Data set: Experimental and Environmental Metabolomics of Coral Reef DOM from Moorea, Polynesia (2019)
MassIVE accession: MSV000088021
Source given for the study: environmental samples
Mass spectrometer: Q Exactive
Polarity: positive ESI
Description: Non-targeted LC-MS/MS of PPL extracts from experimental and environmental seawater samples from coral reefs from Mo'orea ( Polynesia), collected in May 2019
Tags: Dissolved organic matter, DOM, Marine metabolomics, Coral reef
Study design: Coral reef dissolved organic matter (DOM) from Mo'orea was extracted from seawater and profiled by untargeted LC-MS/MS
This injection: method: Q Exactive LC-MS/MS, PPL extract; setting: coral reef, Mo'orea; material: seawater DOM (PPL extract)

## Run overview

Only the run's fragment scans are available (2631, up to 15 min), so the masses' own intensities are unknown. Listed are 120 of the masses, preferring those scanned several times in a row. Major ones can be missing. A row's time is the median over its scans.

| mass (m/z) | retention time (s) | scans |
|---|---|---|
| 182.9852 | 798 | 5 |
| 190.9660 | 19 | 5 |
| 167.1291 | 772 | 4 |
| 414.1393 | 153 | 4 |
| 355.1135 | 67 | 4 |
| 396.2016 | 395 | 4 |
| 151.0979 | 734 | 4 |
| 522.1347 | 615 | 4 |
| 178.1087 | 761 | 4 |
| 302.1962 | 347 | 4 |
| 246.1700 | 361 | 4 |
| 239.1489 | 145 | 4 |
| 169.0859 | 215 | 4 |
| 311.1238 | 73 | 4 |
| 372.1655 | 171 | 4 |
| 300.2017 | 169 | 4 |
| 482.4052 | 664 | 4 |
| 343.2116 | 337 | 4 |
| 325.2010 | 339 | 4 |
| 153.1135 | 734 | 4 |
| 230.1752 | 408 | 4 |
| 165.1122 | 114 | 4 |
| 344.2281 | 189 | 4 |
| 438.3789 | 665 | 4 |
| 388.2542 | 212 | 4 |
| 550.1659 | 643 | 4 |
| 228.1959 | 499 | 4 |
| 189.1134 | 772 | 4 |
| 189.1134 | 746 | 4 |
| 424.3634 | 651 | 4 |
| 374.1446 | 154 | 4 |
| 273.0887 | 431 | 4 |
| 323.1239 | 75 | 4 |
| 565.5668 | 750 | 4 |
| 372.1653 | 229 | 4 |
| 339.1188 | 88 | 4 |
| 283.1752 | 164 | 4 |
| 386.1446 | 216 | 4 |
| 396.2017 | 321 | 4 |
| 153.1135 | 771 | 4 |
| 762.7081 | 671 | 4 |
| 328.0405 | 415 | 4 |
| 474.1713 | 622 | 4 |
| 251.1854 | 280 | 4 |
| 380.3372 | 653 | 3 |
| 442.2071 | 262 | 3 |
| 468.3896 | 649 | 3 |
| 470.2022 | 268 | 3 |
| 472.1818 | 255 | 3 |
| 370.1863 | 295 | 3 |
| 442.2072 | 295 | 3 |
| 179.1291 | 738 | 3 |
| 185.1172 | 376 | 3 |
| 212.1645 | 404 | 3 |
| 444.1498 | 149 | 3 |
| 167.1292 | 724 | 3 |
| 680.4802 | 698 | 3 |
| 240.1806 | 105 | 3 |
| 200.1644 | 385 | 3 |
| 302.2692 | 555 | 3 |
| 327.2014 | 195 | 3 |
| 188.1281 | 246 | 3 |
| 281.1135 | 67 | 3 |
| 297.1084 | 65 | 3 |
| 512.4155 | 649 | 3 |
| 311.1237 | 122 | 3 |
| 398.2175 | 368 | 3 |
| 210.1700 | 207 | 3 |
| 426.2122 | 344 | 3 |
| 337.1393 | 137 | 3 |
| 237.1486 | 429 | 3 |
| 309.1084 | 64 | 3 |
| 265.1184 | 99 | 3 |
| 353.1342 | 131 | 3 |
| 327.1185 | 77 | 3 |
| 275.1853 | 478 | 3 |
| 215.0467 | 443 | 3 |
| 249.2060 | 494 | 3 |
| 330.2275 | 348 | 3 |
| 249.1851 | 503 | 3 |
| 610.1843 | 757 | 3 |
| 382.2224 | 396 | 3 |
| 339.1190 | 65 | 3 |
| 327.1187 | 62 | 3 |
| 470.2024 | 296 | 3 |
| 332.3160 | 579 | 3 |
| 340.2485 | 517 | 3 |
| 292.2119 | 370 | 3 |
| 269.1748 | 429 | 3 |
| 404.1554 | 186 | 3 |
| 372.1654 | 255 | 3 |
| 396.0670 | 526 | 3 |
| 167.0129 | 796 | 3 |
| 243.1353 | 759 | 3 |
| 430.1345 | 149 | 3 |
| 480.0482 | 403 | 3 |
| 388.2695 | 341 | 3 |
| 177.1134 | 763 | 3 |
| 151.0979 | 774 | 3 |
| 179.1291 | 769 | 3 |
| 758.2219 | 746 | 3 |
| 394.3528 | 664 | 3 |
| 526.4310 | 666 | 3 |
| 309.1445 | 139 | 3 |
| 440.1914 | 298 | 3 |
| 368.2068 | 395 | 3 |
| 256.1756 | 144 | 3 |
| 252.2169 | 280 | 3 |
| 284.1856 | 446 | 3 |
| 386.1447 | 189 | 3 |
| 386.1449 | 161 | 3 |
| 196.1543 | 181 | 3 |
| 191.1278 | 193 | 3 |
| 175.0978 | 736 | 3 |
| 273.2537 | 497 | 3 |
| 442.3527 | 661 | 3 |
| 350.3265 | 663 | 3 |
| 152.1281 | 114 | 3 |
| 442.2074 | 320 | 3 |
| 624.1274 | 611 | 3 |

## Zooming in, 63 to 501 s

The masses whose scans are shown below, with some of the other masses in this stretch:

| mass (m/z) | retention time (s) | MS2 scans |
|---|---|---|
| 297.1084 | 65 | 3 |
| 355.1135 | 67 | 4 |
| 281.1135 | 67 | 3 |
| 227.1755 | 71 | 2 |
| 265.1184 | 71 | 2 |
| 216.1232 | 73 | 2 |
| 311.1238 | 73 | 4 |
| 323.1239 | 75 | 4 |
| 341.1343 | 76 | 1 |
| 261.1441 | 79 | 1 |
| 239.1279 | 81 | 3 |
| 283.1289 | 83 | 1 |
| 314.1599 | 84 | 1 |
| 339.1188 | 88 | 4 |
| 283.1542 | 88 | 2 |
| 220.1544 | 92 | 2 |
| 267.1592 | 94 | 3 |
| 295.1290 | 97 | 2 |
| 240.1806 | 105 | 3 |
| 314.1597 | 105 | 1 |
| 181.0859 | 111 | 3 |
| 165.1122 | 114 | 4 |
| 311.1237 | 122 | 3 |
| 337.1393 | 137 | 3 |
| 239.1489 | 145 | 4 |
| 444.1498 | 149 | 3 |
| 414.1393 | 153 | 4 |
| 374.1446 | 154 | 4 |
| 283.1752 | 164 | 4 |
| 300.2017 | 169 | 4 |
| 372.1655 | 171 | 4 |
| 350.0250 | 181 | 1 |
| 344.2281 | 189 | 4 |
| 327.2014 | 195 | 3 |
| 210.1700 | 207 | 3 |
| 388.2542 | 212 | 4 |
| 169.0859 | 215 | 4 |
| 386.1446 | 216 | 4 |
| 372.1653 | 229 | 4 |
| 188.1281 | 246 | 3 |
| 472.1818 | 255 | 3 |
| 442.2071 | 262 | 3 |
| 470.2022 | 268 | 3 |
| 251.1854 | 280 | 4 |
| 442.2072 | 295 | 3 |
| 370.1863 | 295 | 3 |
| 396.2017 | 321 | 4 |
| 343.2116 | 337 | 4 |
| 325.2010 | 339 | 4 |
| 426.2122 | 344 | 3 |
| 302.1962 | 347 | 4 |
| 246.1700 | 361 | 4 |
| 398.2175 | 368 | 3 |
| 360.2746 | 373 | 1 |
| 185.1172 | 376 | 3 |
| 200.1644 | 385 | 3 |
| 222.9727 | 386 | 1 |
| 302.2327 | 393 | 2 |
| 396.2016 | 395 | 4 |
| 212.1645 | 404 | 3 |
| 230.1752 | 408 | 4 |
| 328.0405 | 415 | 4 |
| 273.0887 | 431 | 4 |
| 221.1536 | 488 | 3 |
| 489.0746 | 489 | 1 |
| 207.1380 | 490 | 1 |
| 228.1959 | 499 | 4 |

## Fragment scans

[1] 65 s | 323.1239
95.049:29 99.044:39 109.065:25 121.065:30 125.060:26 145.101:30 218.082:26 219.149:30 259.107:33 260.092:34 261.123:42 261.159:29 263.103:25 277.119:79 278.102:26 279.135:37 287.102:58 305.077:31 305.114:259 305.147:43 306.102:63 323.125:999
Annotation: Composition C15H19N2O6+; not identified further.
Annotated peaks: m/z 95.049 C6H7O+; m/z 99.044 C5H7O2+; m/z 109.065 C7H9O+; m/z 121.065 C8H9O+; m/z 125.060 C7H9O2+; m/z 145.101 C11H13+; m/z 259.107 C14H15N2O3+; m/z 260.092 C14H14NO4+; m/z 261.123 C14H17N2O3+; m/z 263.103 C13H15N2O4+; m/z 277.119 C14H17N2O4+; m/z 278.102 C14H16NO5+; m/z 279.135 C14H19N2O4+; m/z 287.102 C15H15N2O4+; m/z 305.114 C15H17N2O5+; m/z 323.125 C15H19N2O6+ precursor

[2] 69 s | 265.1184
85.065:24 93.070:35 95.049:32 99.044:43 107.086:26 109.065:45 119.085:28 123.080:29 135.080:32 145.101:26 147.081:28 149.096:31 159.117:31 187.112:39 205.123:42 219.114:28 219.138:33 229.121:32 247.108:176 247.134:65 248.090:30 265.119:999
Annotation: Composition C13H17N2O4+; not identified further.
Annotated peaks: m/z 85.065 C5H9O+; m/z 93.070 C7H9+; m/z 95.049 C6H7O+; m/z 99.044 C5H7O2+; m/z 107.086 C8H11+; m/z 109.065 C7H9O+; m/z 119.085 C9H11+; m/z 123.080 C8H11O+; m/z 135.080 C9H11O+; m/z 145.101 C11H13+; m/z 147.081 C10H11O+; m/z 149.096 C10H13O+; m/z 159.117 C12H15+; m/z 219.114 C12H15N2O2+; m/z 247.108 C13H15N2O3+; m/z 265.119 C13H17N2O4+ precursor

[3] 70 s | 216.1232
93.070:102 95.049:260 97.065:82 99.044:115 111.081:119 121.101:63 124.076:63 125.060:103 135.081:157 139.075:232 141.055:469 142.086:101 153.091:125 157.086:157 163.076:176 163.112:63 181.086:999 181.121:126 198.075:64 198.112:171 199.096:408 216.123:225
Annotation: Composition C10H18NO4+; not identified further.
Annotated peaks: m/z 93.070 C7H9+; m/z 95.049 C6H7O+; m/z 97.065 C6H9O+; m/z 99.044 C5H7O2+; m/z 111.081 C7H11O+; m/z 121.101 C9H13+; m/z 125.060 C7H9O2+; m/z 135.081 C9H11O+; m/z 139.075 C8H11O2+; m/z 141.055 C7H9O3+; m/z 153.091 C9H13O2+; m/z 157.086 C8H13O3+; m/z 163.076 C10H11O2+; m/z 181.086 C10H13O3+; m/z 199.096 C10H15O4+; m/z 216.123 C10H18NO4+ precursor

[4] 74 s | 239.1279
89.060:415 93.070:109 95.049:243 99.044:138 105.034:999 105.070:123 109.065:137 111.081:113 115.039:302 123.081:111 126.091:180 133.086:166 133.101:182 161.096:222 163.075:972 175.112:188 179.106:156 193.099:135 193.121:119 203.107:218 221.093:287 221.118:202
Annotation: Likely formula C13H18O4 ([M+H]+, ion C13H19O4+).
Annotated peaks: m/z 89.060 C4H9O2+; m/z 93.070 C7H9+; m/z 95.049 C6H7O+; m/z 99.044 C5H7O2+; m/z 105.034 C7H5O+; m/z 105.070 C8H9+; m/z 109.065 C7H9O+; m/z 111.081 C7H11O+; m/z 115.039 C5H7O3+; m/z 123.081 C8H11O+; m/z 133.086 C6H13O3+; m/z 133.101 C10H13+; m/z 161.096 C11H13O+; m/z 163.075 C10H11O2+; m/z 175.112 C12H15O+; m/z 179.106 C11H15O2+; m/z 203.107 C13H15O2+; m/z 221.118 C13H17O3+

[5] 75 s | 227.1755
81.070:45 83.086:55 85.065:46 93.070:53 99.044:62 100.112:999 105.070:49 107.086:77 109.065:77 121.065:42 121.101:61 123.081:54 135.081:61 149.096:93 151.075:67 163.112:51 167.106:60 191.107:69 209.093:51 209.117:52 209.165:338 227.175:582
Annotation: Tentative composition C12H23N2O2+.
Annotated peaks: m/z 81.070 C6H9+; m/z 83.086 C6H11+; m/z 85.065 C5H9O+; m/z 93.070 C7H9+; m/z 99.044 C5H7O2+; m/z 100.112 C6H14N+; m/z 105.070 C8H9+; m/z 107.086 C8H11+; m/z 109.065 C7H9O+; m/z 121.065 C8H9O+; m/z 121.101 C9H13+; m/z 123.081 C8H11O+; m/z 135.081 C9H11O+; m/z 149.096 C10H13O+; m/z 163.112 C11H15O+; m/z 167.106 C10H15O2+; m/z 209.165 C12H21N2O+; m/z 227.175 C12H23N2O2+ precursor

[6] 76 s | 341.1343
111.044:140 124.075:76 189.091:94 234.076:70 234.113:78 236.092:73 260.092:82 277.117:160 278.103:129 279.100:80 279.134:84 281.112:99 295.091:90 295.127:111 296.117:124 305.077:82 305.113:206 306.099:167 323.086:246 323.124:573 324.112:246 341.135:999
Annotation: Composition C15H21N2O7+; not identified further.
Annotated peaks: m/z 111.044 C6H7O2+; m/z 124.075 C7H10NO+; m/z 189.091 C12H13O2+; m/z 234.076 C12H12NO4+; m/z 234.113 C13H16NO3+; m/z 236.092 C12H14NO4+; m/z 260.092 C14H14NO4+; m/z 278.103 C14H16NO5+; m/z 279.134 C14H19N2O4+; m/z 305.113 C15H17N2O5+; m/z 323.124 C15H19N2O6+; m/z 341.135 C15H21N2O7+ precursor

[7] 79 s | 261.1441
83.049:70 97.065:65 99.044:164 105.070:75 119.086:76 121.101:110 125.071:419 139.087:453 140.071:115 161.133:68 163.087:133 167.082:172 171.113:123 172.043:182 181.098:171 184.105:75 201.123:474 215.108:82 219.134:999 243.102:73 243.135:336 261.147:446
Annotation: Composition C11H21N2O5+; not identified further.
Annotated peaks: m/z 83.049 C5H7O+; m/z 97.065 C6H9O+; m/z 99.044 C5H7O2+; m/z 105.070 C8H9+; m/z 119.086 C9H11+; m/z 121.101 C9H13+; m/z 125.071 C6H9N2O+; m/z 139.087 C7H11N2O+; m/z 140.071 C7H10NO2+; m/z 163.087 C9H11N2O+; m/z 167.082 C8H11N2O2+; m/z 171.113 C8H15N2O2+; m/z 181.098 C9H13N2O2+; m/z 201.123 C9H17N2O3+; m/z 219.134 C9H19N2O4+; m/z 243.135 C11H19N2O4+; m/z 261.147 C11H21N2O5+ precursor

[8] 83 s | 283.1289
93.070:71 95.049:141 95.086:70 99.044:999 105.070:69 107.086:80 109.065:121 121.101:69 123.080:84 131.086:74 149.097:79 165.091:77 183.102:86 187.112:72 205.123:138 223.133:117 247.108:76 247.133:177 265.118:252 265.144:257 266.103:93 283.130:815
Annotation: Tentative composition C13H19N2O5+.
Annotated peaks: m/z 93.070 C7H9+; m/z 95.049 C6H7O+; m/z 95.086 C7H11+; m/z 99.044 C5H7O2+; m/z 105.070 C8H9+; m/z 107.086 C8H11+; m/z 109.065 C7H9O+; m/z 121.101 C9H13+; m/z 123.080 C8H11O+; m/z 131.086 C10H11+; m/z 149.097 C10H13O+; m/z 165.091 C10H13O2+; m/z 183.102 C10H15O3+; m/z 247.108 C13H15N2O3+; m/z 265.118 C13H17N2O4+; m/z 266.103 C13H16NO5+; m/z 283.130 C13H19N2O5+ precursor

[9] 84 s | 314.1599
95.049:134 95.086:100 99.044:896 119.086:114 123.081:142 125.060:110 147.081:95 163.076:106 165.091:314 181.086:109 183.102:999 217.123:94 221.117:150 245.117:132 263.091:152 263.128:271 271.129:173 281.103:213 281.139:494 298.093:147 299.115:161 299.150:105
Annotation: Tentative composition C15H24NO6+.
Annotated peaks: m/z 95.049 C6H7O+; m/z 95.086 C7H11+; m/z 99.044 C5H7O2+; m/z 119.086 C9H11+; m/z 123.081 C8H11O+; m/z 125.060 C7H9O2+; m/z 147.081 C10H11O+; m/z 163.076 C10H11O2+; m/z 165.091 C10H13O2+; m/z 181.086 C10H13O3+; m/z 183.102 C10H15O3+; m/z 217.123 C14H17O2+; m/z 221.117 C13H17O3+

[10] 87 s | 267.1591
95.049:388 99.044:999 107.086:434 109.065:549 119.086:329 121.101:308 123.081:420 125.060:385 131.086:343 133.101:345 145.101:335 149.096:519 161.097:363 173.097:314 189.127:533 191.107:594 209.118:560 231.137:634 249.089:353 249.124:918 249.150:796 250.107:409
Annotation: Composition C15H23O4+; not identified further.
Annotated peaks: m/z 95.049 C6H7O+; m/z 99.044 C5H7O2+; m/z 107.086 C8H11+; m/z 109.065 C7H9O+; m/z 119.086 C9H11+; m/z 121.101 C9H13+; m/z 123.081 C8H11O+; m/z 125.060 C7H9O2+; m/z 131.086 C10H11+; m/z 133.101 C10H13+; m/z 145.101 C11H13+; m/z 149.096 C10H13O+; m/z 161.097 C11H13O+; m/z 173.097 C12H13O+; m/z 189.127 C13H17O+; m/z 191.107 C12H15O2+; m/z 209.118 C12H17O3+; m/z 231.137 C15H19O2+
Possible structures (probability): CC1=COC2OC3(C)CCC4C(C)CCC1C24OO3 as [M+H]+ 0.14; Dihydroartemisinin, CC1CCC2C(C)C(O)OC3OC4(C)CCC1C32OO4 as [M+H-H2O]+ 0.08; other 0.78

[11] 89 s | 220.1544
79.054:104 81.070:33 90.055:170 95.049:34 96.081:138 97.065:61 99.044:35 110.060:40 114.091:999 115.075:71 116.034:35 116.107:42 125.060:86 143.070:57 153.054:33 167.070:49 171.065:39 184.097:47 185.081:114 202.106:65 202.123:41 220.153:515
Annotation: Likely formula C10H21NO4 ([M+H]+, ion C10H22NO4+).
Annotated peaks: m/z 79.054 C6H7+; m/z 90.055 C3H8NO2+; m/z 96.081 C6H10N+; m/z 97.065 C6H9O+; m/z 114.091 C6H12NO+; m/z 115.075 C6H11O2+; m/z 116.107 C6H14NO+; m/z 125.060 C7H9O2+; m/z 143.070 C7H11O3+; m/z 220.153 C10H22NO4+ precursor
Possible structures for C10H21NO4 [M+H]+ (probability): NCCCCCC(=O)OCCOCCO (in silico) 0.16; other 0.84

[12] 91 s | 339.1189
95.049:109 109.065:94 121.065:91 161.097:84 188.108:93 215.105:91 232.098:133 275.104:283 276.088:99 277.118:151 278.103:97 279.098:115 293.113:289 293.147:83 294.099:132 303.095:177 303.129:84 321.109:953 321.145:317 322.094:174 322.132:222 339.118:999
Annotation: Composition C15H19N2O7+; not identified further.
Annotated peaks: m/z 95.049 C6H7O+; m/z 109.065 C7H9O+; m/z 121.065 C8H9O+; m/z 161.097 C11H13O+; m/z 188.108 C12H14NO+; m/z 232.098 C13H14NO3+; m/z 277.118 C14H17N2O4+; m/z 278.103 C14H16NO5+; m/z 279.098 C13H15N2O5+; m/z 293.113 C14H17N2O5+; m/z 321.109 C15H17N2O6+; m/z 339.118 C15H19N2O7+ precursor

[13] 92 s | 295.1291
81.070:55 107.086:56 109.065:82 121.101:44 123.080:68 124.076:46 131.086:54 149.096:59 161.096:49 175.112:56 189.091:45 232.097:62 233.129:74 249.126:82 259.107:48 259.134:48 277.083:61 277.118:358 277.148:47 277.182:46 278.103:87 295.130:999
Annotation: Composition C14H19N2O5+; not identified further.
Annotated peaks: m/z 81.070 C6H9+; m/z 107.086 C8H11+; m/z 109.065 C7H9O+; m/z 121.101 C9H13+; m/z 123.080 C8H11O+; m/z 124.076 C7H10NO+; m/z 131.086 C10H11+; m/z 149.096 C10H13O+; m/z 161.096 C11H13O+; m/z 175.112 C12H15O+; m/z 189.091 C12H13O2+; m/z 232.097 C13H14NO3+; m/z 233.129 C13H17N2O2+; m/z 277.118 C14H17N2O4+; m/z 278.103 C14H16NO5+; m/z 295.130 C14H19N2O5+ precursor

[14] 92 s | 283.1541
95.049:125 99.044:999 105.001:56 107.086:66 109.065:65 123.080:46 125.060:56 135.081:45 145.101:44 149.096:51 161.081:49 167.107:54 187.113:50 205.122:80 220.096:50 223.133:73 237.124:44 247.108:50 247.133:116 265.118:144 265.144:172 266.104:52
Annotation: Likely formula C15H22O5 ([M+H]+, ion C15H23O5+).
Annotated peaks: m/z 95.049 C6H7O+; m/z 99.044 C5H7O2+; m/z 107.086 C8H11+; m/z 109.065 C7H9O+; m/z 123.080 C8H11O+; m/z 125.060 C7H9O2+; m/z 135.081 C9H11O+; m/z 145.101 C11H13+; m/z 149.096 C10H13O+; m/z 161.081 C7H13O4+; m/z 167.107 C10H15O2+; m/z 187.113 C13H15O+; m/z 205.122 C13H17O2+; m/z 223.133 C13H19O3+; m/z 247.133 C15H19O3+; m/z 265.144 C15H21O4+
Possible structures for C15H22O5 [M+H]+ (probability): artemisinin, CC1CCC2C(C)C(=O)OC3OC4(C)CCC1C32OO4 0.14; CCC1C(=O)OC2OC3(C)CCC4CCCC1C42OO3 0.07; CC1COC2OC3(C)CCC4C(C)C(=O)CC1C24OO3 0.06; CC1CCC2CC(=O)OC3(C)OC4(C)CCC1C23OO4 0.06; CC12CC3OC4CCC(=O)OC4CC3OC1CCCO2 0.05; other 0.62

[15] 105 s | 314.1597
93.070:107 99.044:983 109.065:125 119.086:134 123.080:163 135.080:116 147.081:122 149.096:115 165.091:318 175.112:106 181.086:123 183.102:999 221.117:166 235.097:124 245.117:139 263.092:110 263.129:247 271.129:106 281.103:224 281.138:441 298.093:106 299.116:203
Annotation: Tentative composition C15H24NO6+.
Annotated peaks: m/z 93.070 C7H9+; m/z 99.044 C5H7O2+; m/z 109.065 C7H9O+; m/z 119.086 C9H11+; m/z 123.080 C8H11O+; m/z 135.080 C9H11O+; m/z 147.081 C10H11O+; m/z 149.096 C10H13O+; m/z 165.091 C10H13O2+; m/z 175.112 C12H15O+; m/z 181.086 C10H13O3+; m/z 183.102 C10H15O3+; m/z 221.117 C13H17O3+; m/z 235.097 C13H15O4+

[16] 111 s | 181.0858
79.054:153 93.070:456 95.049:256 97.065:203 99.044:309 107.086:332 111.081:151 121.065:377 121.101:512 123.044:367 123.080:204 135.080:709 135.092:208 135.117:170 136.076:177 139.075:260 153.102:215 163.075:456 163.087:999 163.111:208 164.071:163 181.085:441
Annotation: Composition C10H13O3+; not identified further.
Annotated peaks: m/z 79.054 C6H7+; m/z 93.070 C7H9+; m/z 95.049 C6H7O+; m/z 97.065 C6H9O+; m/z 99.044 C5H7O2+; m/z 107.086 C8H11+; m/z 111.081 C7H11O+; m/z 121.065 C8H9O+; m/z 123.044 C7H7O2+; m/z 123.080 C8H11O+; m/z 135.080 C9H11O+; m/z 139.075 C8H11O2+; m/z 163.075 C10H11O2+; m/z 181.085 C10H13O3+ precursor

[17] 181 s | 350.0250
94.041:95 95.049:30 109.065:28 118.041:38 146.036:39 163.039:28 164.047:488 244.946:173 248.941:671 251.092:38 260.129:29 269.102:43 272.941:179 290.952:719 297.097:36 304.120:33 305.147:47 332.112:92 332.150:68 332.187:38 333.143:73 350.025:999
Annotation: Mass differences fit C3H9N to 290.952. Tentative formulas, best first: C16H13ClNO4S+ 0.32. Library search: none.

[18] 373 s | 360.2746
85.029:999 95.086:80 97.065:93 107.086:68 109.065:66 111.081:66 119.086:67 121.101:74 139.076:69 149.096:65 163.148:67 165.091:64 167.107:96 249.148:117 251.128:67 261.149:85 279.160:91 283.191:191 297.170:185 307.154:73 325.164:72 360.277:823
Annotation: [M+H]+ of CAR 12:0;O, C19H37NO5 (rule-based lipid annotation).
Annotated peaks: m/z 85.029 C4H5O2+; m/z 95.086 C7H11+; m/z 97.065 C6H9O+; m/z 107.086 C8H11+; m/z 109.065 C7H9O+; m/z 111.081 C7H11O+; m/z 119.086 C9H11+; m/z 121.101 C9H13+; m/z 139.076 C8H11O2+; m/z 149.096 C10H13O+; m/z 163.148 C12H19+; m/z 165.091 C10H13O2+; m/z 167.107 C10H15O2+; m/z 283.191 C16H27O4+; m/z 360.277 C19H38NO5+ precursor

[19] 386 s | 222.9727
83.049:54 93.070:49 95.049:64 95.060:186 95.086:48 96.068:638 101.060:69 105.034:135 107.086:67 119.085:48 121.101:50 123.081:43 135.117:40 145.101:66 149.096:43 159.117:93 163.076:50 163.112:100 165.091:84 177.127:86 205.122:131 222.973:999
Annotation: No formula scored well. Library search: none.

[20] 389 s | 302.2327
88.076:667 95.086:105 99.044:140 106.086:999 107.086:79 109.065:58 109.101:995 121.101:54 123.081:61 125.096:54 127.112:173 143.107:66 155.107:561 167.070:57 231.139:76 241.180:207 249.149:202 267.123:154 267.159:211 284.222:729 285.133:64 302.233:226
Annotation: Composition C16H32NO4+; not identified further.
Annotated peaks: m/z 88.076 C4H10NO+; m/z 95.086 C7H11+; m/z 99.044 C5H7O2+; m/z 106.086 C4H12NO2+; m/z 107.086 C8H11+; m/z 109.065 C7H9O+; m/z 109.101 C8H13+; m/z 121.101 C9H13+; m/z 123.081 C8H11O+; m/z 125.096 C8H13O+; m/z 127.112 C8H15O+; m/z 143.107 C8H15O2+; m/z 155.107 C9H15O2+; m/z 241.180 C14H25O3+; m/z 284.222 C16H30NO3+; m/z 302.233 C16H32NO4+ precursor

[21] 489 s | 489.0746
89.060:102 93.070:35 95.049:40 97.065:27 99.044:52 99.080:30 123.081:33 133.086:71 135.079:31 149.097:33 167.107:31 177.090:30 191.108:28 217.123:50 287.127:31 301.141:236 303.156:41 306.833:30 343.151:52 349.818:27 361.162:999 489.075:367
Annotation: Fragments with one fitting formula: 133.086 C6H13O3+, 99.044 C5H7O2+, 89.060 C4H9O2+. No formula scored well. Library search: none.

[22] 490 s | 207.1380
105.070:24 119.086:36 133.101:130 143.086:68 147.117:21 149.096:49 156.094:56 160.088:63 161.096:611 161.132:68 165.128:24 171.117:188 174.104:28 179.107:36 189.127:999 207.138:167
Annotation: Composition C13H19O2+; not identified further.
Annotated peaks: m/z 133.101 C10H13+; m/z 143.086 C11H11+; m/z 149.096 C10H13O+; m/z 161.096 C11H13O+; m/z 161.132 C12H17+; m/z 171.117 C13H15+; m/z 189.127 C13H17O+; m/z 207.138 C13H19O2+ precursor

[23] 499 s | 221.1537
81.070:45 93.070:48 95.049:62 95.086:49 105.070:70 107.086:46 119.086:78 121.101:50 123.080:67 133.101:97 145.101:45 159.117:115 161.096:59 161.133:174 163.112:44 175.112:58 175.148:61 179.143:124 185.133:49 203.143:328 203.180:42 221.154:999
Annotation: Composition C14H21O2+; not identified further.
Annotated peaks: m/z 81.070 C6H9+; m/z 93.070 C7H9+; m/z 95.049 C6H7O+; m/z 95.086 C7H11+; m/z 105.070 C8H9+; m/z 107.086 C8H11+; m/z 119.086 C9H11+; m/z 121.101 C9H13+; m/z 123.080 C8H11O+; m/z 133.101 C10H13+; m/z 145.101 C11H13+; m/z 159.117 C12H15+; m/z 161.096 C11H13O+; m/z 161.133 C12H17+; m/z 163.112 C11H15O+; m/z 175.112 C12H15O+; m/z 175.148 C13H19+; m/z 179.143 C12H19O+; m/z 185.133 C14H17+; m/z 203.143 C14H19O+; m/z 221.154 C14H21O2+ precursor

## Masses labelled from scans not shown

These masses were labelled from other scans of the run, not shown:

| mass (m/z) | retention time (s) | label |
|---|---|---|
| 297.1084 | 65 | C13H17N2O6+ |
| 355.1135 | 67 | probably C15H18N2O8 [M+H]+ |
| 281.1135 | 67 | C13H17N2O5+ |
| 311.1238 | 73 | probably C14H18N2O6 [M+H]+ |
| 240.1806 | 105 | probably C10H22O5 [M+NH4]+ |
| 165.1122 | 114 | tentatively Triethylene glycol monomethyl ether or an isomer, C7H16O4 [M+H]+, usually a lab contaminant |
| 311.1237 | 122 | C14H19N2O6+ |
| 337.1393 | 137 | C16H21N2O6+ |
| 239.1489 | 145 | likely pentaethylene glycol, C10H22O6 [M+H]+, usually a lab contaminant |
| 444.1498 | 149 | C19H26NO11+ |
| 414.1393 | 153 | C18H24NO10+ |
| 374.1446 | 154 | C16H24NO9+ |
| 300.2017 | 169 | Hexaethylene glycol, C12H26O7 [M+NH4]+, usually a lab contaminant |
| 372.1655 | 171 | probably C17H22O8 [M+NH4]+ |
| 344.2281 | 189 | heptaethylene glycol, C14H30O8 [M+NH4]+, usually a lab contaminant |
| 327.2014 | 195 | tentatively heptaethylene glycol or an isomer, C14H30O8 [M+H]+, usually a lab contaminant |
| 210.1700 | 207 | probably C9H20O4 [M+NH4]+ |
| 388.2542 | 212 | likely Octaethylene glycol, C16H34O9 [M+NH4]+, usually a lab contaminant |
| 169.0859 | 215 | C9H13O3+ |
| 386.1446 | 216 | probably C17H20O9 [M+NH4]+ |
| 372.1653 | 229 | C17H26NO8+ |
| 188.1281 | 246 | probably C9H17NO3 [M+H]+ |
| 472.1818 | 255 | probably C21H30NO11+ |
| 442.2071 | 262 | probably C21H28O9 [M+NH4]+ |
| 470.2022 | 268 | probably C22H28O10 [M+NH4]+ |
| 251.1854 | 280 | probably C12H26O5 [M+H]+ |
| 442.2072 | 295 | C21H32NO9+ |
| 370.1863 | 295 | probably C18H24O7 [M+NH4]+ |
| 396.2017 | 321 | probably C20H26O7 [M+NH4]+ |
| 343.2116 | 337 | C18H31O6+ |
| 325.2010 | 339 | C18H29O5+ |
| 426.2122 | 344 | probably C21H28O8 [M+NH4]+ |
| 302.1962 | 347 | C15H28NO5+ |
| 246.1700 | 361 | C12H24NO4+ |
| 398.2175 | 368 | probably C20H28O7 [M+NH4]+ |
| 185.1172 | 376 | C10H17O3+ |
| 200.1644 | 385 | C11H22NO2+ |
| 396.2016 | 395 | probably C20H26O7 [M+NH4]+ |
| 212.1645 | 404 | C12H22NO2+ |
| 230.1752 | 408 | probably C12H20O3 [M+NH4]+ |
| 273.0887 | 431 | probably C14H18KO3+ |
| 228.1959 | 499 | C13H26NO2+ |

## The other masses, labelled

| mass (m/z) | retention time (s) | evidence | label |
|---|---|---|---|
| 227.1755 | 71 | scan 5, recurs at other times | tentatively C12H23N2O2+ (perhaps background, or a peak's tail) |
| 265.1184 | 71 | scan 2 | C13H17N2O4+ |
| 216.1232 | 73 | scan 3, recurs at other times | C10H18NO4+ (perhaps background, or a peak's tail) |
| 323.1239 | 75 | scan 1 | C15H19N2O6+ |
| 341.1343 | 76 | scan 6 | C15H21N2O7+ |
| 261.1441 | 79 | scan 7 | C11H21N2O5+ |
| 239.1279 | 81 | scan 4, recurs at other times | probably C13H18O4 [M+H]+ (perhaps background, or a peak's tail) |
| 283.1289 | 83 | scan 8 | tentatively C13H19N2O5+ |
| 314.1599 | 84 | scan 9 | tentatively C15H24NO6+ |
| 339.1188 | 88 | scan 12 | C15H19N2O7+ |
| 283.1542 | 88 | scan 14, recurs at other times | probably C15H22O5 [M+H]+ (perhaps background, or a peak's tail) |
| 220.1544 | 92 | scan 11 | probably C10H21NO4 [M+H]+ |
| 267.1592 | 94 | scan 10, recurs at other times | C15H23O4+ (perhaps background, or a peak's tail) |
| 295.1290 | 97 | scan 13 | C14H19N2O5+ |
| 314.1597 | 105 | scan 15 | tentatively C15H24NO6+ |
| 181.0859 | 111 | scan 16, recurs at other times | C10H13O3+ (perhaps background, or a peak's tail) |
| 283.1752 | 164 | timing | probably [M+H]+ of the molecule that gives 300.2017 (Hexaethylene glycol), usually a lab contaminant |
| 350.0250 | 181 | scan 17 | unknown |
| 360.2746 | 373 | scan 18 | CAR 12:0;O, C19H37NO5 [M+H]+ |
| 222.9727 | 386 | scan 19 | unknown |
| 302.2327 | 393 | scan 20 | C16H32NO4+ |
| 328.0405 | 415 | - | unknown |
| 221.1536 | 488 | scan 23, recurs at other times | C14H21O2+ (perhaps background, or a peak's tail) |
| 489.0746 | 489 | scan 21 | unknown |
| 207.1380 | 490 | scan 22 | C13H19O2+ |

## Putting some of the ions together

- At 169 s, 2 masses probably come from one molecule, Hexaethylene glycol (C12H26O7), usually a lab contaminant: 300.2017 [M+NH4]+ and 283.1752 [M+H]+.